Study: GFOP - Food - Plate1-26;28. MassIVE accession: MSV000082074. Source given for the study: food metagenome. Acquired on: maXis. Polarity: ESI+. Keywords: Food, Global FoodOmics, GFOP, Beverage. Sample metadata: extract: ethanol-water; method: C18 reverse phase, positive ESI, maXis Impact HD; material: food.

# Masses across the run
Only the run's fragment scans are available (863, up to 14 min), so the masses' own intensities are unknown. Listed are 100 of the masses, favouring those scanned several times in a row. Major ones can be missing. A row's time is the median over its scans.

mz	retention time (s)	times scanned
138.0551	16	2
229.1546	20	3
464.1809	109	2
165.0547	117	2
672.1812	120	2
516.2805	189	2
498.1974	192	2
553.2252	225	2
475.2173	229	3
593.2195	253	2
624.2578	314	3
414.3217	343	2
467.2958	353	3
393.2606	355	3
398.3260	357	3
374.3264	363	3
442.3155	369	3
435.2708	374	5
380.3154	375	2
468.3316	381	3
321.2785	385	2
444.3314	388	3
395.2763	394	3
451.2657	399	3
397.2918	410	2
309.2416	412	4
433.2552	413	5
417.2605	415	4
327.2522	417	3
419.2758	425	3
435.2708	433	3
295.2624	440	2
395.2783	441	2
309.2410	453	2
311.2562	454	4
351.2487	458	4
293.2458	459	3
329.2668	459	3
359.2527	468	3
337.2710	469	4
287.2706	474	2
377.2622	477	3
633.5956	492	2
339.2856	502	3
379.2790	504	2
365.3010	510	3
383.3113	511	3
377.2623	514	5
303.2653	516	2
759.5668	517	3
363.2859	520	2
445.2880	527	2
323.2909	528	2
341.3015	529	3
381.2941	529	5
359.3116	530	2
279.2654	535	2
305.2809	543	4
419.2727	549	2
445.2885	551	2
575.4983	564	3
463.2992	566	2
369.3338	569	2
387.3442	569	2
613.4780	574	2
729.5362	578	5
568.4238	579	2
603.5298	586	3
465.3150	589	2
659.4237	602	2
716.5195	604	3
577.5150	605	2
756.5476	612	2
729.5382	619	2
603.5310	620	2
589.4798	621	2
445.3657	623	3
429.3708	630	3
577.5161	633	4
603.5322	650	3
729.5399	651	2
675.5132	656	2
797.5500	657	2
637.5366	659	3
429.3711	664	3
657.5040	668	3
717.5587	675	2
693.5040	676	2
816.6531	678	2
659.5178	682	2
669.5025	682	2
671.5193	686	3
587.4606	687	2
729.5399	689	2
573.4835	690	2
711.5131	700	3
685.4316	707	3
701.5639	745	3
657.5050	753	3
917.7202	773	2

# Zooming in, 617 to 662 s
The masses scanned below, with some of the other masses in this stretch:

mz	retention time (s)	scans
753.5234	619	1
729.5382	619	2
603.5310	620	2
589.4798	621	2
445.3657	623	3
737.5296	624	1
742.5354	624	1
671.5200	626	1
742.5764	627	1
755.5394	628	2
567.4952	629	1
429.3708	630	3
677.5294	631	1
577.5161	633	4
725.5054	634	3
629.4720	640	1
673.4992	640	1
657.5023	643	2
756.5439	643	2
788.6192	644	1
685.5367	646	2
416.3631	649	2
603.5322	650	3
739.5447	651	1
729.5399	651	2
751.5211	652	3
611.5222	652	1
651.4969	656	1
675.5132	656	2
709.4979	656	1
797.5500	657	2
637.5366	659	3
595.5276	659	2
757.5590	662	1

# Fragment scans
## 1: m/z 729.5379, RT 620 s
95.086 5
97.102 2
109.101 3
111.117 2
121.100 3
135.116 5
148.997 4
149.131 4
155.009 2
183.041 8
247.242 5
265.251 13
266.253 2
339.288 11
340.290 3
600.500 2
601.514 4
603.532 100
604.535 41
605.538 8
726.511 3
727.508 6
Likely formula C41H77O8P ([M+H]+, ion C41H78O8P+).
Fragment ions:
- 95.086 C7H11+
- 135.116 C10H15+
- 183.041 C5H12O5P+
- 247.242 C18H31+
- 265.251 C18H33O+
- 339.288 C21H39O3+

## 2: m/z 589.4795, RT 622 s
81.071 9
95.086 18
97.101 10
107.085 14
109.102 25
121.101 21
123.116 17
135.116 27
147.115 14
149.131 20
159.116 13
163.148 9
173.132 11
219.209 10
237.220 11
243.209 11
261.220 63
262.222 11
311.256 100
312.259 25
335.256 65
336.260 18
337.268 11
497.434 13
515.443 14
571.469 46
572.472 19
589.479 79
Likely formula C37H64O5 ([M+H]+, ion C37H65O5+). Likely class: Glycerolipids. A better scan would help confirm this.
Fragment ions:
- 81.071 C6H9+
- 95.086 C7H11+
- 97.101 C7H13+
- 107.085 C8H11+
- 109.102 C8H13+
- 121.101 C9H13+
- 123.116 C9H15+
- 135.116 C10H15+
- 147.115 C11H15+
- 149.131 C11H17+
- 159.116 C12H15+
- 163.148 C12H19+
- 173.132 C13H17+
- 219.209 C16H27+
- 237.220 C16H29O+
- 243.209 C18H27+
- 261.220 C18H29O+
- 311.256 C19H35O3+
- 335.256 C21H35O3+
- 497.434 C34H57O2+ (loss of C3H8O3)
- 515.443 C34H59O3+ (loss of C3H6O2)
- 571.469 C37H63O4+ (loss of H2O)
- 589.479 precursor

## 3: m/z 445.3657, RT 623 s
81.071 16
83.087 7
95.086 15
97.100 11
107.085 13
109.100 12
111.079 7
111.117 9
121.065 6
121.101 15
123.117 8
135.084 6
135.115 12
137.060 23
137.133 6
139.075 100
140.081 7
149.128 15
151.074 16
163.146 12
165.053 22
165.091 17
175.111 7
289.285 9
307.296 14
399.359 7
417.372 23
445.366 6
The ion is C29H49O3+.
Fragment ions:
- 81.071 C6H9+
- 83.087 C6H11+
- 95.086 C7H11+
- 97.100 C7H13+
- 107.085 C8H11+
- 109.100 C8H13+
- 111.079 C7H11O+
- 111.117 C8H15+
- 121.065 C8H9O+
- 121.101 C9H13+
- 123.117 C9H15+
- 135.115 C10H15+
- 137.060 C8H9O2+
- 137.133 C10H17+
- 139.075 C8H11O2+
- 151.074 C9H11O2+
- 165.053 C9H9O3+
- 165.091 C10H13O2+
- 175.111 C12H15O+
- 399.359 C28H47O+ (loss of CH2O2)
- 417.372 C28H49O2+ (loss of CO)
- 445.366 precursor
Candidates for C29H48O3 [M+H]+, with the chance of each:
- Cc1c(C)c2c(c(C=O)c1O)CCC(C)(CCCC(C)CCCC(C)CCCC(C)C)O2 (0.08)
- CC(=CCC1=C(C)C(=O)C2(C)OC2(C)C1=O)CCCC(C)CCCC(C)CCCC(C)C (0.04)
- not listed (0.88)

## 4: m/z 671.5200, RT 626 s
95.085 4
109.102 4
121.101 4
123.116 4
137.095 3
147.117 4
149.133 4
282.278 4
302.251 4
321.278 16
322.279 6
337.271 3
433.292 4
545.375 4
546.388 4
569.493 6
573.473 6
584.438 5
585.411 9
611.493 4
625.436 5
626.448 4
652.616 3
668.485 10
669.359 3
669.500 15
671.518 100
By mass alone: 149.133 C11H17+, 109.102 C8H13+. No formula scored well. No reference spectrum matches.

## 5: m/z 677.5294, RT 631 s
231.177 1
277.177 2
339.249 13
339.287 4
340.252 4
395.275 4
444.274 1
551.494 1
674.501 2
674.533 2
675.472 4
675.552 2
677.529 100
Ion formula probably C39H74NaO7+.
Fragment ions:
- 339.249 C18H36NaO4+
- 677.529 precursor

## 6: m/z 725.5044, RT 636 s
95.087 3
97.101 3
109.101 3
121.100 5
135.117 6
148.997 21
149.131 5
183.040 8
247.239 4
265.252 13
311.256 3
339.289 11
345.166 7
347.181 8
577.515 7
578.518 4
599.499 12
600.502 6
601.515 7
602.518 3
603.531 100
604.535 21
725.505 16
Likely formula C41H73O8P ([M+H]+, ion C41H74O8P+). A better scan would help confirm this.
Fragment ions:
- 121.100 C9H13+
- 135.117 C10H15+
- 149.131 C11H17+
- 183.040 C5H12O5P+
- 265.252 C18H33O+
- 339.289 C21H39O3+
- 725.505 precursor

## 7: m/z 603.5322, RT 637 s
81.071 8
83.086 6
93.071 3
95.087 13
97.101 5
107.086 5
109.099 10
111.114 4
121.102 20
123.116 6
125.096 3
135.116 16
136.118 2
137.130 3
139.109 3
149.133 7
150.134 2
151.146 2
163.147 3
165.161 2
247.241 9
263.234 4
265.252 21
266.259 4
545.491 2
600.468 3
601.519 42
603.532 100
The ion is C39H71O4+.
Fragment ions:
- 81.071 C6H9+
- 83.086 C6H11+
- 93.071 C7H9+
- 95.087 C7H11+
- 97.101 C7H13+
- 107.086 C8H11+
- 121.102 C9H13+
- 123.116 C9H15+
- 125.096 C8H13O+
- 135.116 C10H15+
- 149.133 C11H17+
- 163.147 C12H19+
- 247.241 C18H31+
- 265.252 C18H33O+
- 545.491 C36H65O3+ (loss of C3H6O)
- 603.532 precursor

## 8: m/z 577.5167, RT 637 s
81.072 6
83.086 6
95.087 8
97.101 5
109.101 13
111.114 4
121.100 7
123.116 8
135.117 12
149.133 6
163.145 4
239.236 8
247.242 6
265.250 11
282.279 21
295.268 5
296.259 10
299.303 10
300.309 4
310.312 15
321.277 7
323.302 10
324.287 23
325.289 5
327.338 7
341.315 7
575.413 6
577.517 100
The ion is C37H69O4+. A better scan would help confirm this.

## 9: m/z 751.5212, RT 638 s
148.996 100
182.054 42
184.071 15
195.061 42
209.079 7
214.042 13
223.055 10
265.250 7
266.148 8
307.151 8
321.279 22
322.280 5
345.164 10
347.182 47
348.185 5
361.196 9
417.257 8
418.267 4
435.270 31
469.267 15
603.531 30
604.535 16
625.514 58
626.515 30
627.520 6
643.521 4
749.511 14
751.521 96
Likely formula C41H77O8P ([M+Na]+, ion C41H77NaO8P+).
Fragment ions:
- 148.996 C2H7NaO4P+
- 195.061 C8H12NaO4+
- 751.521 precursor
Candidates for C41H77O8P [M+Na]+, with the chance of each:
- CCCCCCCCC=CCCCCCCCC(=O)OCC(COP(=O)(O)OCC)OC(=O)CCCCCCCC=CCCCCCCCC (0.12)
- CCCCCCCCC=CCCCCCCCC(=O)OCC(COP(=O)(OC)OC)OC(=O)CCCCCCCC=CCCCCCCCC (0.05)
- not listed (0.83)

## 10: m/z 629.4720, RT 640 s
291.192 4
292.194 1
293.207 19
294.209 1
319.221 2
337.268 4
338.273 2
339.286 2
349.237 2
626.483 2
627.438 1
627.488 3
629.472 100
Ion formula probably C37H66NaO6+.
Fragment ions:
- 291.192 C16H28NaO3+
- 293.207 C16H30NaO3+
- 337.268 C19H38NaO3+
- 629.472 precursor

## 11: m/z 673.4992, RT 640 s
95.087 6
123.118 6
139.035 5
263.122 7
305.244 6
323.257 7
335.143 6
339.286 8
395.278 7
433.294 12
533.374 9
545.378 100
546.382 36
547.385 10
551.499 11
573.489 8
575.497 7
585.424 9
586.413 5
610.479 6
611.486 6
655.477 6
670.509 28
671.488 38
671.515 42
Ion formula probably C39H70NaO7+. A better scan would help confirm this.

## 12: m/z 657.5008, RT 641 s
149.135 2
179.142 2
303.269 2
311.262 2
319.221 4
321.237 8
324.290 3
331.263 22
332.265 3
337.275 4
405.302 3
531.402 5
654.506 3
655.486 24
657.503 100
Ion formula probably C39H70NaO6+. A better scan would help confirm this.
Fragment ions:
- 303.269 C21H35O+
- 319.221 C18H32NaO3+
- 321.237 C18H34NaO3+
- 405.302 C25H41O4+
- 657.503 precursor

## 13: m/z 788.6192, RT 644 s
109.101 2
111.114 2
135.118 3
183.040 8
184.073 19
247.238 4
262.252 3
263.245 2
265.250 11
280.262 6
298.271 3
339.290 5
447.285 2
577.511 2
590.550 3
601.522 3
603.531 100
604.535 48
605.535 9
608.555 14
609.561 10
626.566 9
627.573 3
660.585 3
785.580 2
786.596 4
Tentatively the lipid PC 36:1 (C44H86NO8P, [M+H]+). A better scan would help confirm this.
Fragment ions:
- 183.040 C5H12O5P+
- 184.073 C5H15NO4P+
- 265.250 C18H33O+
- 280.262 C18H34NO+
- 339.290 C21H39O3+
- 603.531 C39H71O4+
- 609.561 C42H73O2+
- 626.566 C38H77NO3P+ (loss of C6H10O5)

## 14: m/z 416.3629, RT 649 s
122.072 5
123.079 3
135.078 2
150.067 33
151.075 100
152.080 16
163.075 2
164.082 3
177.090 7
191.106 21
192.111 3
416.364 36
Ranked ion formulas (unconfirmed): C26H46N3O+ 0.13. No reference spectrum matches.

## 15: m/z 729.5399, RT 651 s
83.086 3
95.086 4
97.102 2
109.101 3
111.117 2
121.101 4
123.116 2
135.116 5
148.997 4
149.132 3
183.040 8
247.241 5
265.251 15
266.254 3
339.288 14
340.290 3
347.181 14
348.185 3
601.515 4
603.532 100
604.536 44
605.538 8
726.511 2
Likely formula C41H77O8P ([M+H]+, ion C41H78O8P+).
Fragment ions:
- 121.101 C9H13+
- 135.116 C10H15+
- 183.040 C5H12O5P+
- 247.241 C18H31+
- 265.251 C18H33O+
- 339.288 C21H39O3+

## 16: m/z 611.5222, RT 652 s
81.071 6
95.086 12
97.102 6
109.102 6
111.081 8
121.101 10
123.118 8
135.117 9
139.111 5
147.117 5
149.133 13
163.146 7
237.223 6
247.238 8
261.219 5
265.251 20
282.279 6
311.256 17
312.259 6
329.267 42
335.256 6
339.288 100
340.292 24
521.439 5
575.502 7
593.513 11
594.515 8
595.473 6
Ion formula probably C37H71O6+.
Fragment ions:
- 81.071 C6H9+
- 95.086 C7H11+
- 97.102 C7H13+
- 109.102 C8H13+
- 111.081 C7H11O+
- 121.101 C9H13+
- 123.118 C9H15+
- 135.117 C10H15+
- 139.111 C9H15O+
- 147.117 C11H15+
- 149.133 C11H17+
- 237.223 C16H29O+
- 261.219 C18H29O+
- 265.251 C18H33O+
- 311.256 C19H35O3+
- 329.267 C19H37O4+
- 335.256 C21H35O3+
- 339.288 C21H39O3+
- 575.502 C37H67O4+ (loss of 2 H2O)
- 593.513 C37H69O5+ (loss of H2O)

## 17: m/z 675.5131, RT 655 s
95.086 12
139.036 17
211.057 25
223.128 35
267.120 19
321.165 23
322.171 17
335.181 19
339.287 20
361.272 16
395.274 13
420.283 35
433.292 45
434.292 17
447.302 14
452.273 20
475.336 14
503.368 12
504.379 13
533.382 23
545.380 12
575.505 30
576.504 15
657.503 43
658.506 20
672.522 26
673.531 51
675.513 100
Ion formula probably C39H72NaO7+. A better scan would help confirm this.
Fragment ions:
- 95.086 C7H11+
- 139.036 C5H8NaO3+
- 211.057 C8H12NaO5+
- 395.274 C21H40NaO5+
- 433.292 C24H42NaO5+
- 475.336 C27H48NaO5+
- 503.368 C29H52NaO5+ (loss of C10H20O2)
- 533.382 C30H54NaO6+ (loss of C9H18O)
- 545.380 C31H54NaO6+ (loss of C8H18O)
- 657.503 C39H70NaO6+ (loss of H2O)
- 675.513 precursor

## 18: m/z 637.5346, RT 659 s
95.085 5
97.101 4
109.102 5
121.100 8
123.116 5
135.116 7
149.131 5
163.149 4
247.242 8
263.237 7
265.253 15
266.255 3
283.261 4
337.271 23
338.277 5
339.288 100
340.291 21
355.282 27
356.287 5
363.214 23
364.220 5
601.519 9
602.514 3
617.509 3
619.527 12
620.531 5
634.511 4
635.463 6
Ion formula probably C39H73O6+.
Fragment ions:
- 95.085 C7H11+
- 109.102 C8H13+
- 121.100 C9H13+
- 123.116 C9H15+
- 135.116 C10H15+
- 149.131 C11H17+
- 247.242 C18H31+
- 263.237 C18H31O+
- 265.253 C18H33O+
- 337.271 C21H37O3+
- 339.288 C21H39O3+
- 355.282 C21H39O4+
- 601.519 C39H69O4+ (loss of 2 H2O)
- 619.527 C39H71O5+ (loss of H2O)

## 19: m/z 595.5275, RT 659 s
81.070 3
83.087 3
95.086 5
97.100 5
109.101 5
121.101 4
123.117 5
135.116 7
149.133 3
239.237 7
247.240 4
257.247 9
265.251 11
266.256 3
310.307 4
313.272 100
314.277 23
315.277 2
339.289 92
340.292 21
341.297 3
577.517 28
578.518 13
Ion formula probably C37H71O5+.
Fragment ions:
- 95.086 C7H11+
- 97.100 C7H13+
- 109.101 C8H13+
- 121.101 C9H13+
- 123.117 C9H15+
- 135.116 C10H15+
- 239.237 C16H31O+
- 247.240 C18H31+
- 257.247 C16H33O2+
- 265.251 C18H33O+
- 313.272 C19H37O3+
- 339.289 C21H39O3+
- 577.517 C37H69O4+ (loss of H2O)

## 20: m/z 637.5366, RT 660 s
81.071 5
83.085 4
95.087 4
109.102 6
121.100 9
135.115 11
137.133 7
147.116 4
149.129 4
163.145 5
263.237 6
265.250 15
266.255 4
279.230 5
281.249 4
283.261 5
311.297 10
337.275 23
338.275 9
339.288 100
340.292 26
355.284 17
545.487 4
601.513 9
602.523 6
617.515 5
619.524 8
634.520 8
Ion formula probably C39H73O6+.
Fragment ions:
- 81.071 C6H9+
- 109.102 C8H13+
- 121.100 C9H13+
- 135.115 C10H15+
- 137.133 C10H17+
- 263.237 C18H31O+
- 265.250 C18H33O+
- 279.230 C18H31O2+
- 281.249 C18H33O2+
- 283.261 C18H35O2+
- 311.297 C20H39O2+
- 337.275 C21H37O3+
- 339.288 C21H39O3+
- 355.284 C21H39O4+
- 601.513 C39H69O4+ (loss of 2 H2O)
- 619.524 C39H71O5+ (loss of H2O)

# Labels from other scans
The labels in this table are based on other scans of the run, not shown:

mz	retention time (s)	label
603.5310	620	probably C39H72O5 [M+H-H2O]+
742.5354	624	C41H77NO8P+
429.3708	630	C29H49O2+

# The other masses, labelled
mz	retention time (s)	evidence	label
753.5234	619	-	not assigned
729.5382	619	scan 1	probably C41H77O8P [M+H]+
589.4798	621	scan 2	probably C37H64O5 [M+H]+
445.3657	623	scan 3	C29H49O3+
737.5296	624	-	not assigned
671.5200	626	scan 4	not assigned
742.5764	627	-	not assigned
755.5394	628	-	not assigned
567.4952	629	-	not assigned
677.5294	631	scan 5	tentatively C39H74NaO7+
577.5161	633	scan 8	probably C37H69O4+
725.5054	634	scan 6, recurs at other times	probably C41H73O8P [M+H]+ (perhaps background, or a peak's tail)
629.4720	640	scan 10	tentatively C37H66NaO6+
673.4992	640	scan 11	tentatively C39H70NaO7+
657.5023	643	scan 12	tentatively C39H70NaO6+
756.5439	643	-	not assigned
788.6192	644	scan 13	tentatively PC 36:1, C44H86NO8P [M+H]+
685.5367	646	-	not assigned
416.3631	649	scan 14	not assigned
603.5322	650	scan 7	C39H71O4+
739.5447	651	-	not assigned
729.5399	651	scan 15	probably C41H77O8P [M+H]+
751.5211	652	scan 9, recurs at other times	probably C41H77O8P [M+Na]+ (perhaps background, or a peak's tail)
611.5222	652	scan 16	tentatively C37H71O6+
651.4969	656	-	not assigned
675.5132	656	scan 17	tentatively C39H72NaO7+
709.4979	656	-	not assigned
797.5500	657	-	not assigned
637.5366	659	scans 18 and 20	tentatively C39H73O6+
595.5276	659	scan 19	tentatively C37H71O5+
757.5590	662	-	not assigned